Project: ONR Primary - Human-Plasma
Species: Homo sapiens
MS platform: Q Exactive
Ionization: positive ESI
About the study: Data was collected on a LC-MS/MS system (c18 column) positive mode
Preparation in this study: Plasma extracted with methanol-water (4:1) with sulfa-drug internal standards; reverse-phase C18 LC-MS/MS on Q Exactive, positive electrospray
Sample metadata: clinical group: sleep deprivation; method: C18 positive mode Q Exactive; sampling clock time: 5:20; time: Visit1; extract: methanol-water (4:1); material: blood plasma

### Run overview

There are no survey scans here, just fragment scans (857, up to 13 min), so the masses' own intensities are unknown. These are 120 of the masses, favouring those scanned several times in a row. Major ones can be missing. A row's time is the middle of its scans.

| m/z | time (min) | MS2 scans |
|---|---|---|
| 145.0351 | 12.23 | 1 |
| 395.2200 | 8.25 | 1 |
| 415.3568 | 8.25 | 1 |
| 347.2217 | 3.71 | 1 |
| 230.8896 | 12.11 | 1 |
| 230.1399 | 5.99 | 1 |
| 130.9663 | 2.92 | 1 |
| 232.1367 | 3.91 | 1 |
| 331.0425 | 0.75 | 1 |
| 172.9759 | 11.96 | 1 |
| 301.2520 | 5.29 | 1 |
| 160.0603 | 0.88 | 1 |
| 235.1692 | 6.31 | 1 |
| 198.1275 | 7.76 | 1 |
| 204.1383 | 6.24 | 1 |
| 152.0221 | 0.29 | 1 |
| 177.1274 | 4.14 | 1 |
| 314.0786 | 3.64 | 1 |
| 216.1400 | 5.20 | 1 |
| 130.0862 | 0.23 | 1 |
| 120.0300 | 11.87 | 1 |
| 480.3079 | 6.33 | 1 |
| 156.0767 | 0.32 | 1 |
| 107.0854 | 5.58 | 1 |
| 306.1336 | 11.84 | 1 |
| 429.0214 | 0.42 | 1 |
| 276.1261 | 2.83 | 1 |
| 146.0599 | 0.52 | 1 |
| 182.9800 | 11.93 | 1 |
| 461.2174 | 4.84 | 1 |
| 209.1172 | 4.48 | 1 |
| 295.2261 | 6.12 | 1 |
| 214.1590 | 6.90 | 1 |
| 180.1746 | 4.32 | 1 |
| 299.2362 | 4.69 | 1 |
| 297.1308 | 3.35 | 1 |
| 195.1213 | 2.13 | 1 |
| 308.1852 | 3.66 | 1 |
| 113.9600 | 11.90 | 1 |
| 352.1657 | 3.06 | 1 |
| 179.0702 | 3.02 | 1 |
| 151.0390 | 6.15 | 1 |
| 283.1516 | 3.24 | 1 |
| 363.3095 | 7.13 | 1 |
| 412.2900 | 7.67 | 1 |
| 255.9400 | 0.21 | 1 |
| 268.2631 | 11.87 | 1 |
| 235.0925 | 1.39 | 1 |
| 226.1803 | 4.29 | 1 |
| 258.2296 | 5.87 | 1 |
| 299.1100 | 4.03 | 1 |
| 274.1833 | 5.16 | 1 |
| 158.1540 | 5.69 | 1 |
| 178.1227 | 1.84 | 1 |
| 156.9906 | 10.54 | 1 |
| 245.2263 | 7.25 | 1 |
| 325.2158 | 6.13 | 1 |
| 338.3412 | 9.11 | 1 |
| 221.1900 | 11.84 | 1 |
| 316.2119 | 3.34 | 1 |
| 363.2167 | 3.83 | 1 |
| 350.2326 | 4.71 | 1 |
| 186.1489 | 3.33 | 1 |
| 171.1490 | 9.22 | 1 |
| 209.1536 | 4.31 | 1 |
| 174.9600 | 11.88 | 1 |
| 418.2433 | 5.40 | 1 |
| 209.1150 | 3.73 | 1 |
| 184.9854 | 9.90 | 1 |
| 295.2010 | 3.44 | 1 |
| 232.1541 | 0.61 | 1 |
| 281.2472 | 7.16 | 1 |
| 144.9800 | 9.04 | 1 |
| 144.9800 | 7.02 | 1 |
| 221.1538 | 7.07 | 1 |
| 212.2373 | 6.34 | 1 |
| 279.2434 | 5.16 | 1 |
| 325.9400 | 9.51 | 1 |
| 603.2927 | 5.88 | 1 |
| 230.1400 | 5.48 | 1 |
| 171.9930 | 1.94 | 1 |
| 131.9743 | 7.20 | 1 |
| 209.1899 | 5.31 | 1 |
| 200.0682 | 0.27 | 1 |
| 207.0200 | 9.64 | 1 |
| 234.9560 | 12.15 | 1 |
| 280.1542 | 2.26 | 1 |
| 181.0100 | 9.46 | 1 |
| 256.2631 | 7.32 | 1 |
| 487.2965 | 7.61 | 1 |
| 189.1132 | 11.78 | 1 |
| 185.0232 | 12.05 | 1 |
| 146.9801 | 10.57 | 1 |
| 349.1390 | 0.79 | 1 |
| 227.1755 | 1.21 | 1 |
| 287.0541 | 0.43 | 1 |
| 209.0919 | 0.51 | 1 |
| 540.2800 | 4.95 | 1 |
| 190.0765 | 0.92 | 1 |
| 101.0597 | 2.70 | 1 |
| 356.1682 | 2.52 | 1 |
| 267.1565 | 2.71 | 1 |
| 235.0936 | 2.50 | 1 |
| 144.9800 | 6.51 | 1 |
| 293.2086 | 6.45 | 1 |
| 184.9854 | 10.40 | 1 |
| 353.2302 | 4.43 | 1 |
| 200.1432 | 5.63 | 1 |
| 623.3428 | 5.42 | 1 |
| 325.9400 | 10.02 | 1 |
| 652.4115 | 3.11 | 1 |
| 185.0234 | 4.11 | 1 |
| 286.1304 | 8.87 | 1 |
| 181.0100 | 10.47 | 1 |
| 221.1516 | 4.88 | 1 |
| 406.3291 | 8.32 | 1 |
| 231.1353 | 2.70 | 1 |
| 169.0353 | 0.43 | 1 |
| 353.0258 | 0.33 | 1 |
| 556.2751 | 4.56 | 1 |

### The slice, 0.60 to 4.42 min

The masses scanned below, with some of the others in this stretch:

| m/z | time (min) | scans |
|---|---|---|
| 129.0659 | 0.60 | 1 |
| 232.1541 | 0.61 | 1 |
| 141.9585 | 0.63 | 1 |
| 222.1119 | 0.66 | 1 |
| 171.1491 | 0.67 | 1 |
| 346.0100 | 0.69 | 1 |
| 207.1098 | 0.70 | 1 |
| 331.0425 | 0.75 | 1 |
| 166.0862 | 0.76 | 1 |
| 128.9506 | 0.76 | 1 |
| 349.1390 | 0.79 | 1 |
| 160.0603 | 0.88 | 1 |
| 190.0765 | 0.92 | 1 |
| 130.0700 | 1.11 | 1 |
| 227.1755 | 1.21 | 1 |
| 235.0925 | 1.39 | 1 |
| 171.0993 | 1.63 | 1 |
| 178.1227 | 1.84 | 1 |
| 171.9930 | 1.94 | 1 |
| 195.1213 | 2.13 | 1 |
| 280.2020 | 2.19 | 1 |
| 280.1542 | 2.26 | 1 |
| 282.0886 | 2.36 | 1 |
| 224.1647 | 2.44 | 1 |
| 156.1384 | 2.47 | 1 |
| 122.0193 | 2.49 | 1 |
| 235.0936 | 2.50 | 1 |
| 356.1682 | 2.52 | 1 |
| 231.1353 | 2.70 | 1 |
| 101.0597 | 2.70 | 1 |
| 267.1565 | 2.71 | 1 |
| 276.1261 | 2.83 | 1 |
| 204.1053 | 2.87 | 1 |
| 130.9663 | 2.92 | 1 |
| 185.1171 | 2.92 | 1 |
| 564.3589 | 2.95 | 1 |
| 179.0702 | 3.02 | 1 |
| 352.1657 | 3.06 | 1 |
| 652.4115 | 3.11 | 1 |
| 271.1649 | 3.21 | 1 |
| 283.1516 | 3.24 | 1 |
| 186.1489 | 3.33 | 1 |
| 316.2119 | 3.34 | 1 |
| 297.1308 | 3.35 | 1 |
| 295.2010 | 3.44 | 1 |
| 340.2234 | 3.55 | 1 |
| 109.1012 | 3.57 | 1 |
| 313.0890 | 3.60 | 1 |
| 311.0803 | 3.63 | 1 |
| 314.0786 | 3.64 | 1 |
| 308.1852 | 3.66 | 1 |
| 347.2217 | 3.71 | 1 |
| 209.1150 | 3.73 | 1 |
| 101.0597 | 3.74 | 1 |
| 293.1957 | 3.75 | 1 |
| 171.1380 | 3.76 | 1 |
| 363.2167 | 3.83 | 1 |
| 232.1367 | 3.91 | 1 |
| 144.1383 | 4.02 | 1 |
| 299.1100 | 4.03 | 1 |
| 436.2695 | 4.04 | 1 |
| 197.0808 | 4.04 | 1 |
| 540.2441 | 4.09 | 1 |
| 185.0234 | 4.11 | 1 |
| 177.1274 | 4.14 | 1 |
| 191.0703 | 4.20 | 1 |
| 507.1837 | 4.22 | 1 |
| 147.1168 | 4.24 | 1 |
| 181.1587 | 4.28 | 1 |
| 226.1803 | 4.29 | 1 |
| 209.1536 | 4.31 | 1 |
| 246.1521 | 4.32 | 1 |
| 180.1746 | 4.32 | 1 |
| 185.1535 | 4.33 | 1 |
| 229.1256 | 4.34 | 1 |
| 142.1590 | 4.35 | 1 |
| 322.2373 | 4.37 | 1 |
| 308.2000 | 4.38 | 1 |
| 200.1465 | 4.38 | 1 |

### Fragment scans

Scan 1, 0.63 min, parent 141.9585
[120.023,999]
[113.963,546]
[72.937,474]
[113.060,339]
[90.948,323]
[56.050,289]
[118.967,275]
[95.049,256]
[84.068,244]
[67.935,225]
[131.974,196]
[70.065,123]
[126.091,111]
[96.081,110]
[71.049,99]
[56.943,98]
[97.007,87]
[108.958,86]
Probably not a sample metabolite as such: iron adduct ion, FeC3H4NO2+.

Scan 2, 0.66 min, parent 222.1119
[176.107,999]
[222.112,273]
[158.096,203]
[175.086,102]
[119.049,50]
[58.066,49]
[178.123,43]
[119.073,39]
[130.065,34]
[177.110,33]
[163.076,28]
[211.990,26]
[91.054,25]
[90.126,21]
Tentatively 2-(2-oxopropylamino)-3-phenylpropanoic acid, CC(=O)CNC(Cc1ccccc1)C(=O)O (C12H15NO3, [M+H]+).
Peak formulas, by exact mass: 58.066 = C3H8N+; 119.049 = C8H7O+; 158.096 = C11H12N+ (loss of CH2O2 + H2O); 176.107 = C11H14NO+ (loss of CH2O2); 178.123 = C11H16NO+ (loss of CO2); 222.112 = C12H16NO3+ precursor
Candidates for C12H15NO3 [M+H]+, with the chance of each: 53% 2-(2-oxopropylamino)-3-phenylpropanoic acid, CC(=O)CNC(Cc1ccccc1)C(=O)O; 47% none of these

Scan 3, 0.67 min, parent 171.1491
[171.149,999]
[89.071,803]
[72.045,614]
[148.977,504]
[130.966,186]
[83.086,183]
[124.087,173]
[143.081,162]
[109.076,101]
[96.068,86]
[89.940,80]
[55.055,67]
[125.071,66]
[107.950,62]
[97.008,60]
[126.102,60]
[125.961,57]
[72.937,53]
Tentatively 3-Cyclohexyl-1,1-dimethylurea, CN(C)C(=O)NC1CCCCC1 (C9H18N2O, [M+H]+).
Peak formulas, by exact mass: 55.055 = C4H7+; 72.045 = C3H6NO+ (loss of C6H13N); 83.086 = C6H11+ (loss of C3H8N2O); 89.071 = C3H9N2O+ (loss of C6H10); 109.076 = C6H9N2+; 171.149 = C9H19N2O+ precursor
Candidates for C9H18N2O [M+H]+, with the chance of each: 58% 3-Cyclohexyl-1,1-dimethylurea, CN(C)C(=O)NC1CCCCC1; 42% none of these

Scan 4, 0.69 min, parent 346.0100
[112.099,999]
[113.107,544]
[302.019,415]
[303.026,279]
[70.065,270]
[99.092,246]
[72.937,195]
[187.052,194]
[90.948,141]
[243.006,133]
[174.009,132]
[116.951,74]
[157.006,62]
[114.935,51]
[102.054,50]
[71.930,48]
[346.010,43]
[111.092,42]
Probably not a sample metabolite as such: iron adduct ion, FeC10H14N2O8+.

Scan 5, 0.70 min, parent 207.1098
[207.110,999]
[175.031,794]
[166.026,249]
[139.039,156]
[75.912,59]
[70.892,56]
Best ion formula, uncertain: C9H16N2NaO2+. This ion alone may not settle the call.

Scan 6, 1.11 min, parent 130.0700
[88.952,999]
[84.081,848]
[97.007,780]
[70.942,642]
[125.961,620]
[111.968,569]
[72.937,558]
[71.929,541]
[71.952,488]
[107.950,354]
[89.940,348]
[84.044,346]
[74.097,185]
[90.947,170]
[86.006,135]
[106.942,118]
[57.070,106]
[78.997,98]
Low-mass fragments fit 84.081 C5H10N+, 57.070 C4H9+. No formula scored well. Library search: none.

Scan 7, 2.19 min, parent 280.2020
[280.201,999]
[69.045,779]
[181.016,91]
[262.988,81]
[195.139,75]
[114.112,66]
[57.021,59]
Best ion formula, uncertain: C15H26N3O2+. This scan alone may not settle the call.
Peak formulas, by exact mass: 69.045 = C3H5N2+; 195.139 = C12H19O2+ (loss of C3H7N3); 280.201 = C15H26N3O2+ precursor

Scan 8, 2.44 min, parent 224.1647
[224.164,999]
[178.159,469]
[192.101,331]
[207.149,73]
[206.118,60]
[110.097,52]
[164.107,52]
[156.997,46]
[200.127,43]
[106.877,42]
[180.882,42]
Best ion formula, uncertain: C13H22NO2+.
Peak formulas, by exact mass: 110.097 = C7H12N+; 164.107 = C10H14NO+ (loss of C3H8O); 178.159 = C12H20N+ (loss of CH2O2); 224.164 = C13H22NO2+ precursor

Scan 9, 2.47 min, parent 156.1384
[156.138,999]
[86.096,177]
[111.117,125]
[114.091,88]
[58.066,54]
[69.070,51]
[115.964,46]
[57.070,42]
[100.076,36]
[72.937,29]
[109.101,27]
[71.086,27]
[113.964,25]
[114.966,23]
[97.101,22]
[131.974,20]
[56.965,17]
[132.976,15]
Probably FA 9:1 amide, C9H17NO, as [M+H]+.
Peak formulas, by exact mass: 57.070 = C4H9+ (loss of C5H9NO); 58.066 = C3H8N+ (loss of C6H10O); 69.070 = C5H9+ (loss of C4H9NO); 71.086 = C5H11+ (loss of C4H7NO); 86.096 = C5H12N+ (loss of C4H6O); 97.101 = C7H13+ (loss of C2H5NO); 100.076 = C5H10NO+ (loss of C4H8); 109.101 = C8H13+ (loss of CH5NO); 111.117 = C8H15+ (loss of CH3NO); 114.091 = C6H12NO+ (loss of C3H6); 156.138 = C9H18NO+ precursor

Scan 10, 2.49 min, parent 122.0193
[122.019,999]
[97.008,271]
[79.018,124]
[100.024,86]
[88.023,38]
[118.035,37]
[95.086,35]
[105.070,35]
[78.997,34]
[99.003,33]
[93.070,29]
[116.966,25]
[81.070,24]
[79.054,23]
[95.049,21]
No formula scored well. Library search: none.

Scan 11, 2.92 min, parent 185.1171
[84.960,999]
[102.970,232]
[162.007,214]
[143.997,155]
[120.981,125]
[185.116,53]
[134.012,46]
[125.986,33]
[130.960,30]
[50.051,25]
The ion is C10H17O3+. This ion alone may not settle the call. Much of the strong signal is not assigned to this ion.

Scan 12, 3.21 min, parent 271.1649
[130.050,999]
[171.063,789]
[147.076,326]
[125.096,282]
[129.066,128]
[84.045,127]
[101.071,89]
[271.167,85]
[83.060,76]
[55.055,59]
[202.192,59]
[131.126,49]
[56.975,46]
A weak lead: FA 8:1 amide of glutamine, C13H22N2O4, [M+H]+.
Peak formulas, by exact mass: 55.055 = C4H7+; 83.060 = C4H7N2+; 84.045 = C4H6NO+; 101.071 = C4H9N2O+; 125.096 = C8H13O+; 129.066 = C5H9N2O2+; 130.050 = C5H8NO3+; 147.076 = C5H11N2O3+; 271.167 = C13H23N2O4+ precursor

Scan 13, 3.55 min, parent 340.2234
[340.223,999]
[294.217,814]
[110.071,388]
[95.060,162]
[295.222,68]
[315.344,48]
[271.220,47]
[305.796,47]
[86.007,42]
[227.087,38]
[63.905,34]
Likely formula C17H29N3O4 ([M+H]+, ion C17H30N3O4+). Class: Carboxylic acids and derivatives.
Peak formulas, by exact mass: 95.060 = C5H7N2+; 110.071 = C5H8N3+; 294.217 = C16H28N3O2+ (loss of CH2O2); 340.223 = C17H30N3O4+ precursor
Candidates for C17H29N3O4 [M+H]+, with the chance of each: 7% CCCCCCCCC(O)CC(=O)NC(Cc1cnc[nH]1)C(=O)O (in silico); 6% CCCCCCCCCC(O)C(=O)NC(Cc1cnc[nH]1)C(=O)O (in silico); 87% none of these

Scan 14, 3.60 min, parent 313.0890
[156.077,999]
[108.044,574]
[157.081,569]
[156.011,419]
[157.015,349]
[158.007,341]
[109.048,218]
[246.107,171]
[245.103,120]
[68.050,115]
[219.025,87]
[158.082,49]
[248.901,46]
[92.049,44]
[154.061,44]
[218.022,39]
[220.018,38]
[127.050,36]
The ion is C12H18NaO8+. This scan alone may not settle the call.

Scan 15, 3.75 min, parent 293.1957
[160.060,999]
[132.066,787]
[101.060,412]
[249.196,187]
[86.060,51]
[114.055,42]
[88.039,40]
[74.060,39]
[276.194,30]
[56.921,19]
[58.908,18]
Low-mass fragments fit 101.060 C5H9O2+, 86.060 C4H8NO+. No formula scored well. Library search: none.

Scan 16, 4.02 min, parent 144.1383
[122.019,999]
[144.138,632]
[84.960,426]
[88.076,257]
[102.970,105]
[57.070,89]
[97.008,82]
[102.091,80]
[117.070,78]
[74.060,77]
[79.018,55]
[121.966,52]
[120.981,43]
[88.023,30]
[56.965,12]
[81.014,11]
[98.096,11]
Likely formula C8H17NO ([M+H]+, ion C8H18NO+). Much of the strong signal is not assigned to this ion.

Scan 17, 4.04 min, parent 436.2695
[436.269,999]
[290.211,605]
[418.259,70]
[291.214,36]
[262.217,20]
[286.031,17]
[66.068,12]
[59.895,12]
Likely formula C24H37NO6 ([M+H]+, ion C24H38NO6+).
Peak formulas, by exact mass: 290.211 = C18H28NO2+; 418.259 = C24H36NO5+ (loss of H2O); 436.269 = C24H38NO6+ precursor

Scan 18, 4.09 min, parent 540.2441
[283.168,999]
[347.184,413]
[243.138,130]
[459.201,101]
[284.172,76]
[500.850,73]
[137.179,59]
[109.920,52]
Likely formula C26H34O11 ([M+NH4]+, ion C26H38NO11+).
Peak formulas, by exact mass: 243.138 = C16H19O2+; 283.168 = C19H23O2+; 347.184 = C20H27O5+; 459.201 = C25H31O8+

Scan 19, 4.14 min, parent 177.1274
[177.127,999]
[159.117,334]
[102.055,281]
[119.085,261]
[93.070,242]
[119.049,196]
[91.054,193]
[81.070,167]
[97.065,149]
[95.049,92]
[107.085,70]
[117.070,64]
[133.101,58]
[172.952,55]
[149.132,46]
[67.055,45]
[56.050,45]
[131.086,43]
The ion is C12H17O+.
Peak formulas, by exact mass: 67.055 = C5H7+; 81.070 = C6H9+ (loss of C6H8O); 91.054 = C7H7+ (loss of C5H10O); 93.070 = C7H9+ (loss of C5H8O); 95.049 = C6H7O+ (loss of C6H10); 97.065 = C6H9O+ (loss of C6H8); 107.085 = C8H11+ (loss of C4H6O); 117.070 = C9H9+ (loss of C3H8O); 119.049 = C8H7O+ (loss of C4H10); 119.085 = C9H11+ (loss of C3H6O); 131.086 = C10H11+ (loss of C2H6O); 133.101 = C10H13+ (loss of C2H4O); 149.132 = C11H17+ (loss of CO); 159.117 = C12H15+ (loss of H2O); 177.127 = C12H17O+ precursor

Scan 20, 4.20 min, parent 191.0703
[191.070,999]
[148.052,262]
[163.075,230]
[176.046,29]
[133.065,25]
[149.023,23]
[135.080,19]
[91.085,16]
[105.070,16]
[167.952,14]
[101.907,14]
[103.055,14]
The ion is C11H11O3+. Class: Cinnamic acids and derivatives.
Peak formulas, by exact mass: 105.070 = C8H9+ (loss of C3H2O3); 133.065 = C9H9O+ (loss of C2H2O2); 135.080 = C9H11O+ (loss of C2O2); 148.052 = C9H8O2+•; 149.023 = C8H5O3+ (loss of C3H6); 163.075 = C10H11O2+ (loss of CO); 176.046 = C10H8O3+•; 191.070 = C11H11O3+ precursor

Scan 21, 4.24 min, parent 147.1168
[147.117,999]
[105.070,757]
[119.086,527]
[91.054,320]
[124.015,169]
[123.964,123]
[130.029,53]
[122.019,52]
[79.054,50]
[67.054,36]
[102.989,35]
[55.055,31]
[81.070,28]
The ion is C11H15+.
Peak formulas, by exact mass: 55.055 = C4H7+ (loss of C7H8); 67.054 = C5H7+ (loss of C6H8); 79.054 = C6H7+ (loss of C5H8); 91.054 = C7H7+ (loss of C4H8); 105.070 = C8H9+ (loss of C3H6); 119.086 = C9H11+ (loss of C2H4); 147.117 = C11H15+ precursor

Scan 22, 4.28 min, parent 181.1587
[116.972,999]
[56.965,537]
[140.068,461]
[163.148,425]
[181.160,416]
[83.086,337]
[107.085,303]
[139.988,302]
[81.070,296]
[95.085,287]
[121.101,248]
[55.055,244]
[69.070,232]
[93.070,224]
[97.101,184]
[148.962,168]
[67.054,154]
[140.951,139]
The ion is C12H21O+.
Peak formulas, by exact mass: 55.055 = C4H7+; 67.054 = C5H7+; 69.070 = C5H9+; 81.070 = C6H9+; 83.086 = C6H11+ (loss of C6H10O); 93.070 = C7H9+ (loss of C5H12O); 95.085 = C7H11+ (loss of C5H10O); 97.101 = C7H13+ (loss of C5H8O); 107.085 = C8H11+ (loss of C4H10O); 121.101 = C9H13+ (loss of C3H8O); 163.148 = C12H19+ (loss of H2O); 181.160 = C12H21O+ precursor

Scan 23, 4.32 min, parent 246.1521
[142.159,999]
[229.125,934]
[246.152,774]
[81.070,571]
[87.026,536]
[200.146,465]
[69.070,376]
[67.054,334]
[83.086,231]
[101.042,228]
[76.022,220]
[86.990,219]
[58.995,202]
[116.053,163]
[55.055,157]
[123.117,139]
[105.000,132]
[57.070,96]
[M+H]+ of C12H23NO2S, probably 2-octyl-1,3-thiazolidine-4-carboxylic acid, CCCCCCCCC1NC(C(=O)O)CS1. Class: Carboxylic acids and derivatives.
Peak formulas, by exact mass: 55.055 = C4H7+; 57.070 = C4H9+ (*CCCC); 58.995 = C2H3S+; 67.054 = C5H7+; 69.070 = C5H9+; 76.022 = C2H6NS+; 81.070 = C6H9+; 83.086 = C6H11+; 86.990 = C3H3OS+; 87.026 = C4H7S+; 101.042 = C5H9S+; 105.000 = C3H5O2S+; 116.053 = C5H10NS+; 123.117 = C9H15+; 142.159 = C9H20N+; 200.146 = C11H22NS+ (loss of CH2O2); 229.125 = C12H21O2S+ (loss of NH3); 246.152 = C12H24NO2S+ precursor
Candidates for C12H23NO2S [M+H]+, with the chance of each: 70% 2-octyl-1,3-thiazolidine-4-carboxylic acid, CCCCCCCCC1NC(C(=O)O)CS1; 30% none of these

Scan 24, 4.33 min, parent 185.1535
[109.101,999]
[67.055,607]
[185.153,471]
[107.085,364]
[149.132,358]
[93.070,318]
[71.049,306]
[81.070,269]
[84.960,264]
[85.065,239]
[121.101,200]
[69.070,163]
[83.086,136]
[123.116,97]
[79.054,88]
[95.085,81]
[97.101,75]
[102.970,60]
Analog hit: 3-hydroxy-4-decenoic acid | CCCCCC=CC(O)CC(=O)O | [M+H-H2O]+ | delta +16.0313 | +CH4. Ion formula C11H21O2+. The scaffold is a hypothesis.
Peak formulas, by exact mass: 67.055 = C5H7+; 69.070 = C5H9+; 71.049 = C4H7O+; 79.054 = C6H7+; 81.070 = C6H9+; 83.086 = C6H11+; 85.065 = C5H9O+; 93.070 = C7H9+; 95.085 = C7H11+ (loss of C4H10O2); 97.101 = C7H13+ (loss of C4H8O2); 107.085 = C8H11+; 109.101 = C8H13+ (loss of C3H8O2); 121.101 = C9H13+; 123.116 = C9H15+ (loss of C2H6O2); 149.132 = C11H17+ (loss of 2 H2O); 185.153 = C11H21O2+ precursor

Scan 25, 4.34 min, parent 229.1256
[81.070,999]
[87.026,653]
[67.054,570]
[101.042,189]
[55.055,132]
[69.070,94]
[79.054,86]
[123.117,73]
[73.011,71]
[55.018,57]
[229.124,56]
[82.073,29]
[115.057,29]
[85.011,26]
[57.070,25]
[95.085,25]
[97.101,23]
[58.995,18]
Comes out with scan 23, and the two masses fit one molecule, C12H23NO2S, as [M+H]+ there and [M+H-NH3]+ here. The ion is then C12H21O2S+.
Peak formulas, by exact mass: 55.018 = C3H3O+; 55.055 = C4H7+; 67.054 = C5H7+; 69.070 = C5H9+; 73.011 = C3H5S+; 79.054 = C6H7+; 81.070 = C6H9+; 87.026 = C4H7S+; 101.042 = C5H9S+; 123.117 = C9H15+; 229.124 = C12H21O2S+ precursor

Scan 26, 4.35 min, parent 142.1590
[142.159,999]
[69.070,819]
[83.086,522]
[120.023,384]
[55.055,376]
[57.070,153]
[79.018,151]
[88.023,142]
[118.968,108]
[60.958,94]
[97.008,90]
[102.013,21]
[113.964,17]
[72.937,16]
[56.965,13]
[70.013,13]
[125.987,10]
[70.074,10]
The ion is C9H20N+.
Peak formulas, by exact mass: 55.055 = C4H7+ (loss of C5H13N); 57.070 = C4H9+ (loss of C5H11N); 69.070 = C5H9+ (loss of C4H11N); 83.086 = C6H11+ (loss of C3H9N); 142.159 = C9H20N+ precursor

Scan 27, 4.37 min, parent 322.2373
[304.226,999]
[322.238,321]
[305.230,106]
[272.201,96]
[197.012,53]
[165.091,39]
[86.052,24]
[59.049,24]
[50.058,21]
Likely formula C19H31NO3 ([M+H]+, ion C19H32NO3+).
Peak formulas, by exact mass: 272.201 = C18H26NO+; 304.226 = C19H30NO2+ (loss of H2O); 322.238 = C19H32NO3+ precursor

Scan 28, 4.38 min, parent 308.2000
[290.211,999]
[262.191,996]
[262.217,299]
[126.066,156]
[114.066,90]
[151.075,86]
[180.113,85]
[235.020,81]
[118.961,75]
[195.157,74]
No formula scored well. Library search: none.

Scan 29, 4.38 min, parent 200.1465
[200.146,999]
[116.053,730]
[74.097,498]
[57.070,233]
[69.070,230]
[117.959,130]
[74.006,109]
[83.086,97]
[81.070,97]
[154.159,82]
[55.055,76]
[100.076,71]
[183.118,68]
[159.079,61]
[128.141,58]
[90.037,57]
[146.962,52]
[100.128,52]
The ion is C11H22NS+.
Peak formulas, by exact mass: 55.055 = C4H7+; 57.070 = C4H9+; 69.070 = C5H9+; 74.006 = C2H4NS+; 74.097 = C4H12N+; 81.070 = C6H9+; 83.086 = C6H11+; 90.037 = C3H8NS+; 116.053 = C5H10NS+ (loss of C6H12); 154.159 = C10H20N+ (loss of CH2S); 200.146 = C11H22NS+ precursor
Candidates for C11H21NS [M+H]+, with the chance of each: 6% S=C1CCCCCCCCCCN1 (in silico); 5% 1-isothiocyanatodecane, CCCCCCCCCCN=C=S; 89% none of these

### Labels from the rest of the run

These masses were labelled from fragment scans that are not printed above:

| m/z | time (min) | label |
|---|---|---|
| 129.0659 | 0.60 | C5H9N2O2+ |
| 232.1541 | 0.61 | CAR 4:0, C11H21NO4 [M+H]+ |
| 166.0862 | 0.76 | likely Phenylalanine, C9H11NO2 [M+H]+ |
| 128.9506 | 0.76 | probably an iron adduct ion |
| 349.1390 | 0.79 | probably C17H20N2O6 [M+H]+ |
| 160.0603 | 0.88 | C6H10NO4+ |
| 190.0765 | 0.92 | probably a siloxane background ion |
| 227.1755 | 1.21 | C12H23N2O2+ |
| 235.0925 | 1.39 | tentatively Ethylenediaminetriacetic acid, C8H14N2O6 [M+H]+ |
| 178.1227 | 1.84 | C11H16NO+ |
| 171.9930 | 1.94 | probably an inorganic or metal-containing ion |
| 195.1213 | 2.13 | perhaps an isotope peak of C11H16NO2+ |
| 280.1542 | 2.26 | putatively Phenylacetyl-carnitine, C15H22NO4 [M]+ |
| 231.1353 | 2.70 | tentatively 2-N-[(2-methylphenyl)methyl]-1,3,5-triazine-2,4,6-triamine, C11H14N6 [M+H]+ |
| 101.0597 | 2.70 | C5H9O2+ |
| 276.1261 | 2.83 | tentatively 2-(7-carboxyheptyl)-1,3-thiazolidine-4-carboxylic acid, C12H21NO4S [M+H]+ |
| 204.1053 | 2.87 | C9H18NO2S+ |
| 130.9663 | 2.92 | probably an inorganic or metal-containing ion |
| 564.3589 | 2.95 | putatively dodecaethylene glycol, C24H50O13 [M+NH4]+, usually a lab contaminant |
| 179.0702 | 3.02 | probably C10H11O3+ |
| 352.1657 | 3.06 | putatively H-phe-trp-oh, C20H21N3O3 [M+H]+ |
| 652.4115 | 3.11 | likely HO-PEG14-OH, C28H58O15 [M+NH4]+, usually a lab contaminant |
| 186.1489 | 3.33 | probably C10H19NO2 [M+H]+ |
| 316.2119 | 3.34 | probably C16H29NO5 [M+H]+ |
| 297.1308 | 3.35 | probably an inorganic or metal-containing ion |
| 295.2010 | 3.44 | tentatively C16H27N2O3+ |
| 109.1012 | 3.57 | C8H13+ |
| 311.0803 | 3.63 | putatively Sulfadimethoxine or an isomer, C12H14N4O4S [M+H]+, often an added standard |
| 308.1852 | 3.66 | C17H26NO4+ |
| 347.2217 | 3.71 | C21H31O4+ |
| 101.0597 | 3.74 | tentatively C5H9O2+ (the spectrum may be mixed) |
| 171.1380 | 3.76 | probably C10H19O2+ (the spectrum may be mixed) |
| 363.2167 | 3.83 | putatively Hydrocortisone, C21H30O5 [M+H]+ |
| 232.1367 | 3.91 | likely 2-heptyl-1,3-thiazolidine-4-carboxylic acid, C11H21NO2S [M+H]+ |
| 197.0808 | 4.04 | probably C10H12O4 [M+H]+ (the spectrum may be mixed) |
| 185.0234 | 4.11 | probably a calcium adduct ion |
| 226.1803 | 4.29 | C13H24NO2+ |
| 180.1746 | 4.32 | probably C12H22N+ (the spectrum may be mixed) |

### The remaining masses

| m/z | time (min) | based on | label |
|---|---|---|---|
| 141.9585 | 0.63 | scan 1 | probably an iron adduct ion |
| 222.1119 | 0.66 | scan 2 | tentatively 2-(2-oxopropylamino)-3-phenylpropanoic acid, C12H15NO3 [M+H]+ |
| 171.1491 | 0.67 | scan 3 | tentatively 3-Cyclohexyl-1,1-dimethylurea, C9H18N2O [M+H]+ |
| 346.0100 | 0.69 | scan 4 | probably an iron adduct ion |
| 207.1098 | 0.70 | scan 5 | tentatively C9H16N2NaO2+ |
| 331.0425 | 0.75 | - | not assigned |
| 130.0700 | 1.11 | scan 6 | not assigned |
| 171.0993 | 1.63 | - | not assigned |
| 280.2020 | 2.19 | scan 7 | tentatively C15H26N3O2+ |
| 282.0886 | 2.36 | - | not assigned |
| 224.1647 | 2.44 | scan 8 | tentatively C13H22NO2+ |
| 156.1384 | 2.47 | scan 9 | likely FA 9:1 amide, C9H17NO [M+H]+ |
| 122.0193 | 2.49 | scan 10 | not assigned |
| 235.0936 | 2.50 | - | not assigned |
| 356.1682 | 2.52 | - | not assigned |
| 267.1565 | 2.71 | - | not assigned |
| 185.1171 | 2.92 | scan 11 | probably C10H17O3+ (the spectrum may be mixed) |
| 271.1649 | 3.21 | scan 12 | tentatively FA 8:1 amide of glutamine, C13H22N2O4 [M+H]+ |
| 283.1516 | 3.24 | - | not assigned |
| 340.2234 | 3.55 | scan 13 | probably C17H29N3O4 [M+H]+ |
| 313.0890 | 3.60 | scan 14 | probably C12H18NaO8+ |
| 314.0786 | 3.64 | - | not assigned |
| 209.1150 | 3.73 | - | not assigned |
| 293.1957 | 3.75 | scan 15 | not assigned |
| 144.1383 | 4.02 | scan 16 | probably C8H17NO [M+H]+ (the spectrum may be mixed) |
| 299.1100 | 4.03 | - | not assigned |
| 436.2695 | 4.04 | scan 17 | probably C24H37NO6 [M+H]+ |
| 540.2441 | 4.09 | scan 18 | probably C26H34O11 [M+NH4]+ |
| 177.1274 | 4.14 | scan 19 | C12H17O+ |
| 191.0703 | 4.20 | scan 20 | C11H11O3+ |
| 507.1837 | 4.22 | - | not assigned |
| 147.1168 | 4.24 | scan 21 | C11H15+ |
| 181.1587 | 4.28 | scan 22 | C12H21O+ |
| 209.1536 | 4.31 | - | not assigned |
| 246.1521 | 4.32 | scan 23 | likely 2-octyl-1,3-thiazolidine-4-carboxylic acid, C12H23NO2S [M+H]+ |
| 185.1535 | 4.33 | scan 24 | C11H21O2+ |
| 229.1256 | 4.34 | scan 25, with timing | probably [M+H-NH3]+ of the molecule that gives 246.1521 (likely 2-octyl-1,3-thiazolidine-4-carboxylic acid) |
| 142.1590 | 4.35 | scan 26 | C9H20N+ |
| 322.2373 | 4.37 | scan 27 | probably C19H31NO3 [M+H]+ |
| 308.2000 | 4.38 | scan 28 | not assigned |
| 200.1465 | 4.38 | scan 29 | C11H22NS+ |

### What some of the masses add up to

- At 4.32 min, 2 masses probably come from one molecule, likely 2-octyl-1,3-thiazolidine-4-carboxylic acid (C12H23NO2S): 246.1521 [M+H]+ and 229.1256 [M+H-NH3]+.